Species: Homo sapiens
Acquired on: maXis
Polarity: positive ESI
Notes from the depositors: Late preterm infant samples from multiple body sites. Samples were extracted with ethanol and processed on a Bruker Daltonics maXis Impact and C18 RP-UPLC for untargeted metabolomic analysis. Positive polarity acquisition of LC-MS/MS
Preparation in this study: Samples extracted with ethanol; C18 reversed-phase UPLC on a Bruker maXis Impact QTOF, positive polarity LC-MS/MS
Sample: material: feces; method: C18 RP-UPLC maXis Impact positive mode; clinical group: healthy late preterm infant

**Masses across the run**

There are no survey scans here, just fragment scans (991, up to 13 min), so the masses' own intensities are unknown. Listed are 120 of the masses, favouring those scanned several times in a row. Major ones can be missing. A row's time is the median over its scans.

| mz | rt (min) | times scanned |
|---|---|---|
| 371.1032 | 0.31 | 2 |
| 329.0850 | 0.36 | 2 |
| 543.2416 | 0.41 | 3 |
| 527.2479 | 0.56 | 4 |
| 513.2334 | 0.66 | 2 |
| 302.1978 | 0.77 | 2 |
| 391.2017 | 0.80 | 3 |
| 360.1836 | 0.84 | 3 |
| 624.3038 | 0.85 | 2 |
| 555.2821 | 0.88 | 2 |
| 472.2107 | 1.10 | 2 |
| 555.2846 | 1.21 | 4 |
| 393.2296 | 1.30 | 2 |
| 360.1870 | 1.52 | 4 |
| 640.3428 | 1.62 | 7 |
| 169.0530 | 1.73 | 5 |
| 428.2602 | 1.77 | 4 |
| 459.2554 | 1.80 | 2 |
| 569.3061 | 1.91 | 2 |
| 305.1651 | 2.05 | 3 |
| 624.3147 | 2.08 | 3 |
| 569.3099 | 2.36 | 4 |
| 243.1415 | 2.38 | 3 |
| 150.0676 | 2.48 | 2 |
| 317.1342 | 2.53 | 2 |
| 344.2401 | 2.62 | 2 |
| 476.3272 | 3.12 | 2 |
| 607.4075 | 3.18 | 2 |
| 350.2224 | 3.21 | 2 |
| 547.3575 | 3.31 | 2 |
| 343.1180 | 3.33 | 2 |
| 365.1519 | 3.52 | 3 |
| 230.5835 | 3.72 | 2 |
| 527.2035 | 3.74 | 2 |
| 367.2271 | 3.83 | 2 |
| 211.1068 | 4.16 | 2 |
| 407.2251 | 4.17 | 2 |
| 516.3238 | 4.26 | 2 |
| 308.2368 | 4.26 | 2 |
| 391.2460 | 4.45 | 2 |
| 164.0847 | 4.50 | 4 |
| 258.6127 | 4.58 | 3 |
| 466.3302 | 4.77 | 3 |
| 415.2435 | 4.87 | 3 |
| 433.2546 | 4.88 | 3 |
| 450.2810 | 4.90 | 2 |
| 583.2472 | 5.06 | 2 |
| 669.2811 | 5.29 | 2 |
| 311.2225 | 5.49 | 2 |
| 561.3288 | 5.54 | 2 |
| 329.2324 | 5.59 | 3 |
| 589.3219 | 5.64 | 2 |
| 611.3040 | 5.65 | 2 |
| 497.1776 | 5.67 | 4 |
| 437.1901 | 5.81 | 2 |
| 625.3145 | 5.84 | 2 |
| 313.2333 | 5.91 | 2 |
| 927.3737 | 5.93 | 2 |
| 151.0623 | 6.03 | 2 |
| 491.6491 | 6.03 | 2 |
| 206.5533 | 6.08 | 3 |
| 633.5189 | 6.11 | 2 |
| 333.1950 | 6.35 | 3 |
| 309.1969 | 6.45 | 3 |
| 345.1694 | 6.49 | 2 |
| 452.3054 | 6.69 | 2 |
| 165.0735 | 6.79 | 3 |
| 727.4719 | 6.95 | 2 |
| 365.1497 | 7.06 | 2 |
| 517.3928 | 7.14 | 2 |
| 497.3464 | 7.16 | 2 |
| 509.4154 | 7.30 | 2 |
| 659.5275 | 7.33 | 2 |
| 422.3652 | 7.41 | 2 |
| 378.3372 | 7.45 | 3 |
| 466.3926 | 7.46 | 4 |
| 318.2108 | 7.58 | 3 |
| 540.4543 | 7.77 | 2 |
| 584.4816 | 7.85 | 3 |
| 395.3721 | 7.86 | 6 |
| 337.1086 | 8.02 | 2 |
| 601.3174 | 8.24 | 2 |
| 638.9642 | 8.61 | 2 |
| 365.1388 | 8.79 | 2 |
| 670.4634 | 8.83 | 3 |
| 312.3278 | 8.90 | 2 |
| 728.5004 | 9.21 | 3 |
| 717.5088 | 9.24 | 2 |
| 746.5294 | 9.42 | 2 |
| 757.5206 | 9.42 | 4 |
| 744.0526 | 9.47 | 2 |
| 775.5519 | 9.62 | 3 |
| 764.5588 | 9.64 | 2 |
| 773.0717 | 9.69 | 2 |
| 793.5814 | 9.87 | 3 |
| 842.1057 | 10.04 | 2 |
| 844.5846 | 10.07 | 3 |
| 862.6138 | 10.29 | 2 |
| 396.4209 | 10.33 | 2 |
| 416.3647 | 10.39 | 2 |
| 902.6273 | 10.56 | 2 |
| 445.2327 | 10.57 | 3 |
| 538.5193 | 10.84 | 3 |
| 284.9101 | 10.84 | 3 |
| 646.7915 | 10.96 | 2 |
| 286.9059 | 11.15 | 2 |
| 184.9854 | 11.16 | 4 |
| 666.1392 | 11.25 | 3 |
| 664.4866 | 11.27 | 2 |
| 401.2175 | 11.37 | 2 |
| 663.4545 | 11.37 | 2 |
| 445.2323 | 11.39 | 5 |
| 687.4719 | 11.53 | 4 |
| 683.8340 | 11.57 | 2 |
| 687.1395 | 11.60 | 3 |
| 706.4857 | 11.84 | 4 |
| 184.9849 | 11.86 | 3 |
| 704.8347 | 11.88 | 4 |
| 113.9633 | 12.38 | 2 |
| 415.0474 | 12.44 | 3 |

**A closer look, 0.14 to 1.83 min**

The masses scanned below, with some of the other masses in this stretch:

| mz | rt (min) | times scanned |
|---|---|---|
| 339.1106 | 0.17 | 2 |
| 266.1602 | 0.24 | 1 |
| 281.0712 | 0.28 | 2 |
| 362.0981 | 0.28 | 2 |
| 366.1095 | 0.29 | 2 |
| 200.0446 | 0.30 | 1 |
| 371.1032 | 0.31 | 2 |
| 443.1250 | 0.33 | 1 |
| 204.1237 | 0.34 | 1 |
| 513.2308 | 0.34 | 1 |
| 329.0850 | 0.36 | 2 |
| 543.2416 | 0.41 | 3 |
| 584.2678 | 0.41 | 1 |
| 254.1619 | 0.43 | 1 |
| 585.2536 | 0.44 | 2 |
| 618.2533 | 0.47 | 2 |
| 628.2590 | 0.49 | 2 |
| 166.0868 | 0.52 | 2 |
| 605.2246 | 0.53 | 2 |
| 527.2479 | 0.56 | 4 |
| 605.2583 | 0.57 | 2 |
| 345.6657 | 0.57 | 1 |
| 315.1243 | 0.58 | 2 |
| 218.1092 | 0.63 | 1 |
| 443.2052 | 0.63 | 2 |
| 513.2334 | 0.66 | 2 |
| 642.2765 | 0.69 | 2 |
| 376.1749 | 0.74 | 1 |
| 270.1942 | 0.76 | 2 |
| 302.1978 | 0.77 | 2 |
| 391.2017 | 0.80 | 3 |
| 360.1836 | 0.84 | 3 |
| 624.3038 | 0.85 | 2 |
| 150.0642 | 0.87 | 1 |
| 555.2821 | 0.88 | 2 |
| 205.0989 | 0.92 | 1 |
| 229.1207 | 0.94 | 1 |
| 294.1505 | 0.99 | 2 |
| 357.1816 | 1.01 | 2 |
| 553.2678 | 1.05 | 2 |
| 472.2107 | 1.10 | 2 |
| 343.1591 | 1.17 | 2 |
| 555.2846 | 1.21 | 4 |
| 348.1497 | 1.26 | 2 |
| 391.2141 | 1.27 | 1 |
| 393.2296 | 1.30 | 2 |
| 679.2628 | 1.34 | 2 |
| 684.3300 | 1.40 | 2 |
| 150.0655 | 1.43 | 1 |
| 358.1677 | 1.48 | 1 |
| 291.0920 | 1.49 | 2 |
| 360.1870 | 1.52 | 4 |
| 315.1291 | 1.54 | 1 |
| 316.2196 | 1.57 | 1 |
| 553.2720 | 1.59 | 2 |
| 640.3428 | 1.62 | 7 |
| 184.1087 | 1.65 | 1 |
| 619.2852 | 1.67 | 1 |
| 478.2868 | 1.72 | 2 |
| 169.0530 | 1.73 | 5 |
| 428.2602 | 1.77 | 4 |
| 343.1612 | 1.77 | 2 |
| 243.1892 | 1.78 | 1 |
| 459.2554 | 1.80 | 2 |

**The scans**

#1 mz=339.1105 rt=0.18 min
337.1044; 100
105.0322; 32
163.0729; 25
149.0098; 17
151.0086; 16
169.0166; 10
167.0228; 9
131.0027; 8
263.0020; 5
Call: [M+Na]+ of C18H18O5; best candidate, uncertain: Diethylene glycol dibenzoate, O=C(OCCOCCOC(=O)c1ccccc1)c1ccccc1. What was isolated is the M+2 isotope of that ion. Estimated probability 0.60.

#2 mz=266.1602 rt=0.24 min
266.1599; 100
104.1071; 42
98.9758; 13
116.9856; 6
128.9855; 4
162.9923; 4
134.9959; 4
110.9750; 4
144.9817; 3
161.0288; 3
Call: Tentatively C[N+](C)(C)CCOC1OC(CO)C(O)C(O)C1O or a related isomer (C11H24NO6, [M]+). Estimated probability 0.51.
Chance of each structure:
C[N+](C)(C)CCOC1OC(CO)C(O)C(O)C1O as [M]+: 0.39
5-aminopentyl beta-mannopyranoside, NCCCCCOC1OC(CO)C(O)C(O)C1O as [M+H]+: 0.06
not listed: 0.55
Peak formulas, by exact mass:
266.1599 C11H24NO6+ (precursor)
104.1071 C5H14NO+ (C6H10O5 lost)

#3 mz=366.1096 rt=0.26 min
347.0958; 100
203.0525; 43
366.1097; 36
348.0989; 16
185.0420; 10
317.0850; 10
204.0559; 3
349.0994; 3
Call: Formula candidates: C16H20N3O5S+, score 0.13.

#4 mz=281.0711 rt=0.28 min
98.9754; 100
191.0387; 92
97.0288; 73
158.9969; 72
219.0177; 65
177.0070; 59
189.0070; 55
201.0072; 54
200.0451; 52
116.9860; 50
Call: Probably not a sample metabolite as such: calcium adduct ion, CaC12H17O5+. Estimated probability 0.55.

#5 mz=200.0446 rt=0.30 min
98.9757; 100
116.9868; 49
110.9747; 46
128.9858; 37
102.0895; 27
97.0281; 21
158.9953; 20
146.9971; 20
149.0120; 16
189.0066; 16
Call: Probably not a sample metabolite as such: calcium adduct ion, CaC3H14NO6+. Estimated probability 0.64.

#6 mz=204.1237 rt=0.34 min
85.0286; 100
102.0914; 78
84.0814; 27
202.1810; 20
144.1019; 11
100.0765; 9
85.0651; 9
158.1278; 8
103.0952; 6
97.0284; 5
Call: Tentatively Acetylcarnitine, CC(=O)OC(CC(=O)O)C[N+](C)(C)C or a related isomer (C9H18NO4, [M]+). Estimated probability 0.63.
Peak formulas, by exact mass:
144.1019 C7H14NO2+ (C2H4O2 lost)
102.0914 C5H12NO+ (C4H6O3 lost)
100.0765 C5H10NO+ (C4H8O3 lost)
97.0284 C5H5O2+
85.0651 C5H9O+ (C4H9NO3 lost)
85.0286 C4H5O2+ (C5H13NO2 lost)
84.0814 C5H10N+ (C4H8O4 lost)

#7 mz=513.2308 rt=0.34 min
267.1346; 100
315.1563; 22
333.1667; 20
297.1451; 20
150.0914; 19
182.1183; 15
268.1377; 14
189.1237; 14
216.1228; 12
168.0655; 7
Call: Formula candidates: C20H37N2O13+, score 0.29. Mass differences fit C6H12O6 to 333.1667, C12H20O10 to 189.1237.

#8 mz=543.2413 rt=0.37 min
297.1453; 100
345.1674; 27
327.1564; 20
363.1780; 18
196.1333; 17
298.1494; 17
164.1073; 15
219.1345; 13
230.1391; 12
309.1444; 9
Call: Tentative composition C21H39N2O14+. Estimated probability 0.52.
Peak formulas, by exact mass:
363.1780 C15H27N2O8+ (C6H12O6 lost)
297.1453 C14H21N2O5+
230.1391 C11H20NO4+
219.1345 C9H19N2O4+
196.1333 C11H18NO2+
164.1073 C10H14NO+

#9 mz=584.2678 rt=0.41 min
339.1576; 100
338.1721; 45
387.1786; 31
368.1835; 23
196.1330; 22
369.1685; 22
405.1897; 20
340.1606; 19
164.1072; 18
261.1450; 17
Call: No annotation.

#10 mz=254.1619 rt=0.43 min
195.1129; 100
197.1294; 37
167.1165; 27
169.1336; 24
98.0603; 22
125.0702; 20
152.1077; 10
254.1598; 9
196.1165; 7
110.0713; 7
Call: Tentatively Verpacamide A, NC(N)=NCCCC1NC(=O)C2CCCN2C1=O or a related isomer (C11H19N5O2, [M+H]+). Estimated probability 0.62.
Peak formulas, by exact mass:
254.1598 C11H20N5O2+ (precursor)
197.1294 C10H17N2O2+ (CH3N3 lost)
195.1129 C10H15N2O2+ (CH5N3 lost)
169.1336 C9H17N2O+ (C2H3N3O lost)
152.1077 C9H14NO+ (C2H6N4O lost)
125.0702 C6H9N2O+ (C5H11N3O lost)
110.0713 C5H8N3+ (C6H12N2O2 lost)
98.0603 C5H8NO+ (C6H12N4O lost)

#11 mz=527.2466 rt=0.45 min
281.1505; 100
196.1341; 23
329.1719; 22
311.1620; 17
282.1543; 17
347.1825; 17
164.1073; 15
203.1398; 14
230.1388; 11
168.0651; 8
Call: Likely formula C21H38N2O13 ([M+H]+, ion C21H39N2O13+). A better scan would help confirm this. Estimated probability 0.71.
Peak formulas, by exact mass:
347.1825 C15H27N2O7+ (C6H12O6 lost)
281.1505 C14H21N2O4+
230.1388 C11H20NO4+
203.1398 C9H19N2O3+
196.1341 C11H18NO2+
168.0651 C8H10NO3+
164.1073 C10H14NO+

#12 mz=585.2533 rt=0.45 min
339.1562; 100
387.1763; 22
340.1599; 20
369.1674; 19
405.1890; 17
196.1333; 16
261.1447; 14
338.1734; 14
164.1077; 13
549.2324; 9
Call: Mass differences fit C6H12O6 to 405.1890, C12H20O10 to 261.1447.

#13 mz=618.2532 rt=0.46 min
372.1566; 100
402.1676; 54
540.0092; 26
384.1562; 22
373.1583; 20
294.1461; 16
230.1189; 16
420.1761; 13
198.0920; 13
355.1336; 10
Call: Tentative composition C26H40N3O14+. Estimated probability 0.52.
Peak formulas, by exact mass:
355.1336 C12H23N2O10+
294.1461 C14H20N3O4+
230.1189 C14H16NO2+
198.0920 C13H12NO+

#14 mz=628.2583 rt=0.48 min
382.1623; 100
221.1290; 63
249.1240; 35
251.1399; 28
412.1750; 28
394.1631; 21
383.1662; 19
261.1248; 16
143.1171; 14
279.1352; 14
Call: Formula candidates: C24H42N3O16+, score 0.14.

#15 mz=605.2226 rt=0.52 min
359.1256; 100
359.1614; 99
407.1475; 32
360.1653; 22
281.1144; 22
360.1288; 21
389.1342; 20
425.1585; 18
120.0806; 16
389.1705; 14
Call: Likely formula C25H36N2O15 ([M+H]+, ion C25H37N2O15+). Estimated probability 0.71.
Chance of each structure for C25H36N2O15 [M+H]+:
O=C(O)CC(NC(=O)C(Cc1ccccc1)NCC1(O)OCC(O)C(OC2OC(CO)C(O)C(O)C2O)C1O)C(=O)O (in silico): 0.12
not listed: 0.88
Peak formulas, by exact mass:
281.1144 C13H17N2O5+
120.0806 C8H10N+

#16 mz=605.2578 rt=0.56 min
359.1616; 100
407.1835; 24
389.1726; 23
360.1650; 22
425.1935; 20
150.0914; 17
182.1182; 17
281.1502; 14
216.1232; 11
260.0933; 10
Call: Likely formula C26H40N2O14 ([M+H]+, ion C26H41N2O14+). Estimated probability 0.81.
Chance of each structure for C26H40N2O14 [M+H]+:
CC(C)C(NCC1(O)OCC(O)C(OC2OC(CO)C(O)C(O)C2O)C1O)C(=O)NC(Cc1ccc(O)cc1)C(=O)O (in silico): 0.13
CC(C)C(NCC(=O)C(O)C(OC1OC(CO)C(O)C(O)C1O)C(O)CO)C(=O)NC(Cc1ccc(O)cc1)C(=O)O (in silico): 0.04
not listed: 0.83
Peak formulas, by exact mass:
425.1935 C20H29N2O8+ (C6H12O6 lost)
281.1502 C14H21N2O4+
260.0933 C14H14NO4+
216.1232 C10H18NO4+
182.1182 C10H16NO2+
150.0914 C9H12NO+

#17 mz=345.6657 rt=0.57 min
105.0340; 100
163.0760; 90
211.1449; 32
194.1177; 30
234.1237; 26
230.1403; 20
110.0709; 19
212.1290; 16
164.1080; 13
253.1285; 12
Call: No confident match or formula.

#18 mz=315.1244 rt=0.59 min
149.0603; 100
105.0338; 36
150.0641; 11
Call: [M+H]+ of C18H18O5; probably Diethylene glycol dibenzoate, O=C(OCCOCCOC(=O)c1ccccc1)c1ccccc1 or a near isomer. Estimated probability 0.89.
Chance of each structure for C18H18O5 [M+H]+:
Diethylene glycol dibenzoate, O=C(OCCOCCOC(=O)c1ccccc1)c1ccccc1: 0.48
not listed: 0.52
Peak formulas, by exact mass:
149.0603 C9H9O2+ (C9H10O3 lost)
105.0338 C7H5O+

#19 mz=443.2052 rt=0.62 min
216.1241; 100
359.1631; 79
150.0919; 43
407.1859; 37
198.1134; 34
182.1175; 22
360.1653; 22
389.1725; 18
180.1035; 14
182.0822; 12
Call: Likely formula C20H30N2O9 ([M+H]+, ion C20H31N2O9+). Estimated probability 0.84. Class: Carboxylic acids and derivatives.
Chance of each structure for C20H30N2O9 [M+H]+:
CC(C)C(NCC1(O)OCC(O)C(O)C1O)C(=O)NC(Cc1ccc(O)cc1)C(=O)O: 0.18
CC(C)C(NCC(=O)C(O)C(O)C(O)CO)C(=O)NC(Cc1ccc(O)cc1)C(=O)O (in silico): 0.10
not listed: 0.72
Peak formulas, by exact mass:
407.1859 C20H27N2O7+ (2 H2O lost)
389.1725 C20H25N2O6+ (3 H2O lost)
359.1631 C19H23N2O5+
216.1241 C10H18NO4+
198.1134 C10H16NO3+
182.1175 C10H16NO2+
182.0822 C9H12NO3+
180.1035 C10H14NO2+
150.0919 C9H12NO+

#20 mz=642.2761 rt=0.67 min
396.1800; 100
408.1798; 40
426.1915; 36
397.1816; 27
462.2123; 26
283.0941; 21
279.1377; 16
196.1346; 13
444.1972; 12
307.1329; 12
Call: Mass differences fit C6H12O6 to 462.2123.

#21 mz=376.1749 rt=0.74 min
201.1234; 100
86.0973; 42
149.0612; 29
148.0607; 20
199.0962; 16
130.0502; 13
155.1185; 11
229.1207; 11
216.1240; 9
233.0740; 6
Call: Likely formula C15H25N3O8 ([M+H]+, ion C15H26N3O8+). Estimated probability 0.95.
Chance of each structure for C15H25N3O8 [M+H]+:
Asp-Ile-Glu, CCC(C)C(NC(=O)C(N)CC(=O)O)C(=O)NC(CCC(=O)O)C(=O)O: 0.11
Asp-Leu-Glu, CC(C)CC(NC(=O)C(N)CC(=O)O)C(=O)NC(CCC(=O)O)C(=O)O: 0.09
CC(C)CC(NC(=O)CC(N)C(=O)O)C(=O)NC(CCC(=O)O)C(=O)O (in silico): 0.04
not listed: 0.76
Peak formulas, by exact mass:
229.1207 C10H17N2O4+ (C5H9NO4 lost)
216.1240 C10H18NO4+ (C5H8N2O4 lost)
201.1234 C9H17N2O3+ (C6H9NO5 lost)
199.0962 C10H15O4+ (C5H11N3O4 lost)
155.1185 C8H15N2O+
149.0612 C9H9O2+
148.0607 C5H10NO4+
130.0502 C5H8NO3+
86.0973 C5H12N+

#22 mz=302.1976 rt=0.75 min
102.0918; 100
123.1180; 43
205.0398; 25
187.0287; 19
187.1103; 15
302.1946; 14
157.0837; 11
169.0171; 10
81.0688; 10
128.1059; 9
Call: [M+H]+ of C15H27NO5; best candidate, uncertain: CC1(C)CC(OC(=O)CCC(=O)O)CC(C)(C)N1CCO. A better scan would help confirm this. Estimated probability 0.60.
Chance of each structure for C15H27NO5 [M+H]+:
CC1(C)CC(OC(=O)CCC(=O)O)CC(C)(C)N1CCO: 0.60
CC1(C)CC(O)CC(C)(C)N1CCOC(=O)CCC(=O)O: 0.04
CCON1C(C)(C)CC(OC(=O)CCC(=O)O)CC1(C)C: 0.03
CC(O)N1C(C)(C)CC(OC(=O)CCC(=O)O)CC1(C)C: 0.03
not listed: 0.30
Peak formulas, by exact mass:
302.1946 C15H28NO5+ (precursor)
187.1103 C13H15O+
128.1059 C7H14NO+ (C8H14O4 lost)
123.1180 C9H15+ (C6H13NO5 lost)
102.0918 C5H12NO+
81.0688 C6H9+

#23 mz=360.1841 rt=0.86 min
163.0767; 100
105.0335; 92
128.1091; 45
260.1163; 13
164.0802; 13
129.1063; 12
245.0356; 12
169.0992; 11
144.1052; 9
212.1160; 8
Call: Tentative composition C20H26NO5+. A better scan would help confirm this. Estimated probability 0.82.
Peak formulas, by exact mass:
163.0767 C10H11O2+ (C10H15NO3 lost)
128.1091 C7H14NO+
105.0335 C7H5O+

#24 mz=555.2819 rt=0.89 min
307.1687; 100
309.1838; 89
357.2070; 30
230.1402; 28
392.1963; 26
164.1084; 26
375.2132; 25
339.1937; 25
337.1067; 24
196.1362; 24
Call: Tentative composition C23H43N2O13+. A better scan would help confirm this.

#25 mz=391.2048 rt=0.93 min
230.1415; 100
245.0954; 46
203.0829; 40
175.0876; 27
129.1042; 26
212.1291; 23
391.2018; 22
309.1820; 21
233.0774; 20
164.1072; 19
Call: Tentative composition C17H31N2O8+. A better scan would help confirm this. Estimated probability 0.75.
Peak formulas, by exact mass:
309.1820 C16H25N2O4+
233.0774 C8H13N2O6+ (C9H18O2 lost)
212.1291 C11H18NO3+ (C6H13NO5 lost)
203.0829 C11H11N2O2+
175.0876 C10H11N2O+
164.1072 C10H14NO+
129.1042 C6H13N2O+

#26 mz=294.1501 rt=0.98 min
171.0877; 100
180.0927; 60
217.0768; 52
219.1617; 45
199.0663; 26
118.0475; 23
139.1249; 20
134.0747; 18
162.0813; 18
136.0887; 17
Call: By mass alone: 139.1249 C8H15N2+.

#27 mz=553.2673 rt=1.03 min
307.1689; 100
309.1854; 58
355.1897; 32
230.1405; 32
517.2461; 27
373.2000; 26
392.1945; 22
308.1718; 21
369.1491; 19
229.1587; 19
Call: Mass differences fit 2 H2O to 517.2461, C6H12O6 to 373.2000, C12H20O10 to 229.1587.

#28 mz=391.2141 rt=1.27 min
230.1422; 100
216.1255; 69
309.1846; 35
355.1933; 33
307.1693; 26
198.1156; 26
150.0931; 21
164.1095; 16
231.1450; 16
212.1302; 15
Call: Mass differences fit 2 H2O to 355.1933.

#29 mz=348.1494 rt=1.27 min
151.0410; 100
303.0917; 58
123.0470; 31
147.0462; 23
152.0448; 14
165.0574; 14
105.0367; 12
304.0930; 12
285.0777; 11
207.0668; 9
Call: Likely formula C18H21NO6 ([M+H]+, ion C18H22NO6+). Estimated probability 0.84. Class: Flavonoids.
Peak formulas, by exact mass:
285.0777 C16H13O5+
207.0668 C11H11O4+ (C7H11NO2 lost)
151.0410 C8H7O3+ (C10H15NO3 lost)
147.0462 C9H7O2+

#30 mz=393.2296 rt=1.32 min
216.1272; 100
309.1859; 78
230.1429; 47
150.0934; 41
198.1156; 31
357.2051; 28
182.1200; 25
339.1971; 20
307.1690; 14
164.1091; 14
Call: Mass differences fit 3 H2O to 339.1971.

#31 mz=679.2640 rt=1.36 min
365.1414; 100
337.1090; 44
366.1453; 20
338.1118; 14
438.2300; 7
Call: Formula candidates: C33H43O15+, score 0.24.

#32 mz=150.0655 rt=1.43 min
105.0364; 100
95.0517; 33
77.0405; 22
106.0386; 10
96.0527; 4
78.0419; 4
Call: Tentative composition C7H8N3O+. A better scan would help confirm this. Some main peaks are unassigned, so the spectrum may be mixed.

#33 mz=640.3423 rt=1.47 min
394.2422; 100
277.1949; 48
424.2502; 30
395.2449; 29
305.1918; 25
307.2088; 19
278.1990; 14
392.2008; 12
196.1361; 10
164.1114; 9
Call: Formula only (level 4): C33H43F2N7O4, [M+H]+.

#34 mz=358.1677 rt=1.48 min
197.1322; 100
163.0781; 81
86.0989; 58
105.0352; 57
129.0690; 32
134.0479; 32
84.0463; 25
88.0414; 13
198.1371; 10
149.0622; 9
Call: By mass alone: 88.0414 C3H6NO2+, 84.0463 C4H6NO+. Often a marker: 84.0463 (glutamate or glutamine fragment); isomers are possible.

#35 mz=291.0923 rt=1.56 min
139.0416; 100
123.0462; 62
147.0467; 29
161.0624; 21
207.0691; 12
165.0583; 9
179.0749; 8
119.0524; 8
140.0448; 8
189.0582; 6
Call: Tentative composition C12H16N2NaO5+. This ion alone may not settle the call. Some main peaks are unassigned, so the spectrum may be mixed.

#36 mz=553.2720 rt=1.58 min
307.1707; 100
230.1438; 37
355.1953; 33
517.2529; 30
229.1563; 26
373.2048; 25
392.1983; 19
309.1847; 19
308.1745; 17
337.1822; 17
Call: Mass differences fit 2 H2O to 517.2529, C6H12O6 to 373.2048.

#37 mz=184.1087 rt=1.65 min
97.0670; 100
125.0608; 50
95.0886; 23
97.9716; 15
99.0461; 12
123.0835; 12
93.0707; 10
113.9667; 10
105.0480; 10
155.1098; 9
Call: By mass alone: 99.0461 C5H7O2+, 93.0707 C7H9+.

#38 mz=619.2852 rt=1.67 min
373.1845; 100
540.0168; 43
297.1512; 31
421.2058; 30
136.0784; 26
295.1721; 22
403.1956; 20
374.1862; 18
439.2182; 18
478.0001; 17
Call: Mass differences fit C6H12O6 to 439.2182.

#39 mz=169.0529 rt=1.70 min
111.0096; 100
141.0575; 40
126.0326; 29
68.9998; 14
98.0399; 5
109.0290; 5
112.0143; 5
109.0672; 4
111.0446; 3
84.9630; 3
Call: Formula candidates: C6H6FN4O+, score 0.16. Mass differences fit CO to 141.0575.

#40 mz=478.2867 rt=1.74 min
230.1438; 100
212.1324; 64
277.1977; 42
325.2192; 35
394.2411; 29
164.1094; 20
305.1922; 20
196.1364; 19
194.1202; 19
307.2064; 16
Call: Unknown.

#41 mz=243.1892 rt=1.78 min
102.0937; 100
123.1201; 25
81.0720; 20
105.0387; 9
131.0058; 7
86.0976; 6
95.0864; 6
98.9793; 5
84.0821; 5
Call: By mass alone: 95.0864 C7H11+, 86.0976 C5H12N+, 84.0821 C5H10N+.

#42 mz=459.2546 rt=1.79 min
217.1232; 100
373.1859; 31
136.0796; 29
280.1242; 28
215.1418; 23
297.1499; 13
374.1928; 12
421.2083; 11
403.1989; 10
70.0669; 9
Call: By mass alone: 70.0669 C4H8N+.

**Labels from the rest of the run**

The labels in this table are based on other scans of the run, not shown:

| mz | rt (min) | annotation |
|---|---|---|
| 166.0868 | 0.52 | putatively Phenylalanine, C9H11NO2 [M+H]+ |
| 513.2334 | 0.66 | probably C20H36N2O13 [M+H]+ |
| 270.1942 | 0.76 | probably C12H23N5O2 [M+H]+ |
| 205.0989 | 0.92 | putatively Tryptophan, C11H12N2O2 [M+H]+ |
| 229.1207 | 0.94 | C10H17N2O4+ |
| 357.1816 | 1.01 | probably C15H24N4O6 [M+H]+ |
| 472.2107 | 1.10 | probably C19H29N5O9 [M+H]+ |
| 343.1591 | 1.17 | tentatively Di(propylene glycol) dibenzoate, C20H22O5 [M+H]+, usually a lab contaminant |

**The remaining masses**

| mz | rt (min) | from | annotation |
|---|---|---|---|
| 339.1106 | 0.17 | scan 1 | perhaps an isotope peak of C18H18NaO5+ |
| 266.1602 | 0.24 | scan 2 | tentatively C[N+](C)(C)CCOC1OC(CO)C(O)C(O)C1O or an isomer, C11H24NO6 [M]+ |
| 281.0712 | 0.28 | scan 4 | probably a calcium adduct ion |
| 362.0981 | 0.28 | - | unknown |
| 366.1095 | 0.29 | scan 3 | unknown |
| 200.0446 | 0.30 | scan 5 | probably a calcium adduct ion |
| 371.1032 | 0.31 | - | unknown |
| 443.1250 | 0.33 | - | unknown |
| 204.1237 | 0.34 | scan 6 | tentatively Acetylcarnitine or an isomer, C9H18NO4 [M]+ |
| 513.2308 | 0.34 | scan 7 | unknown |
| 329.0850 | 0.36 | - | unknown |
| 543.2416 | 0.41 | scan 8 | tentatively C21H39N2O14+ |
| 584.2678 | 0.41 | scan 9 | unknown |
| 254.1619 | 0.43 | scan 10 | tentatively Verpacamide A or an isomer, C11H19N5O2 [M+H]+ |
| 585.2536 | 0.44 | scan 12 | unknown |
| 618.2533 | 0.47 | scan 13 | tentatively C26H40N3O14+ |
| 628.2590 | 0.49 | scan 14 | unknown |
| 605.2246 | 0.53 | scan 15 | probably C25H36N2O15 [M+H]+ |
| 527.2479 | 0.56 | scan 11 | probably C21H38N2O13 [M+H]+ |
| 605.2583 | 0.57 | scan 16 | probably C26H40N2O14 [M+H]+ |
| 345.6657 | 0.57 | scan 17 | unknown |
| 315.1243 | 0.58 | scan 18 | likely Diethylene glycol dibenzoate or an isomer, C18H18O5 [M+H]+, usually a lab contaminant |
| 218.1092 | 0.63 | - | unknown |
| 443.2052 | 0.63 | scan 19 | probably C20H30N2O9 [M+H]+ |
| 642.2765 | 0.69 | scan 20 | unknown |
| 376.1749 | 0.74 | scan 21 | probably C15H25N3O8 [M+H]+ |
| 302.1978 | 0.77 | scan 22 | tentatively CC1(C)CC(OC(=O)CCC(=O)O)CC(C)(C)N1CCO, C15H27NO5 [M+H]+, usually a lab contaminant |
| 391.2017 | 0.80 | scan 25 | tentatively C17H31N2O8+ |
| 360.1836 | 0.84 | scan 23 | tentatively C20H26NO5+ |
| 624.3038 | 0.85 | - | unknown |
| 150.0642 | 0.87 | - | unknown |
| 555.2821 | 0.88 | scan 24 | tentatively C23H43N2O13+ |
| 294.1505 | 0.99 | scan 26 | unknown |
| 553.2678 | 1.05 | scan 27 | unknown |
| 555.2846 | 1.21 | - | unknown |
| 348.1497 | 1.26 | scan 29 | probably C18H21NO6 [M+H]+ |
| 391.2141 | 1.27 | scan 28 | unknown |
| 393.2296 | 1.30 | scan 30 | unknown |
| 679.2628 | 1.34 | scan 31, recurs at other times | unknown (perhaps background, or a peak's tail) |
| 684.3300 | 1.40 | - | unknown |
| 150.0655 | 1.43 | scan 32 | tentatively C7H8N3O+ (the spectrum may be mixed) |
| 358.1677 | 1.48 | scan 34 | unknown |
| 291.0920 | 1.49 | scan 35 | tentatively C12H16N2NaO5+ (the spectrum may be mixed) |
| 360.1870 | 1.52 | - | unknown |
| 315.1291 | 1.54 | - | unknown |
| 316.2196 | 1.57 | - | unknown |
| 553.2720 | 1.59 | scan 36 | unknown |
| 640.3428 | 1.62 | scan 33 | probably C33H43F2N7O4 [M+H]+ |
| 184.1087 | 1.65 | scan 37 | unknown |
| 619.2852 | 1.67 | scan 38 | unknown |
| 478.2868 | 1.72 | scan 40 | unknown |
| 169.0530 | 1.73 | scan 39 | unknown |
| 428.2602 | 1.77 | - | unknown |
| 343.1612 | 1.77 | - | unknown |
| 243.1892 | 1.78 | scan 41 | unknown |
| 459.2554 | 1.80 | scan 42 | unknown |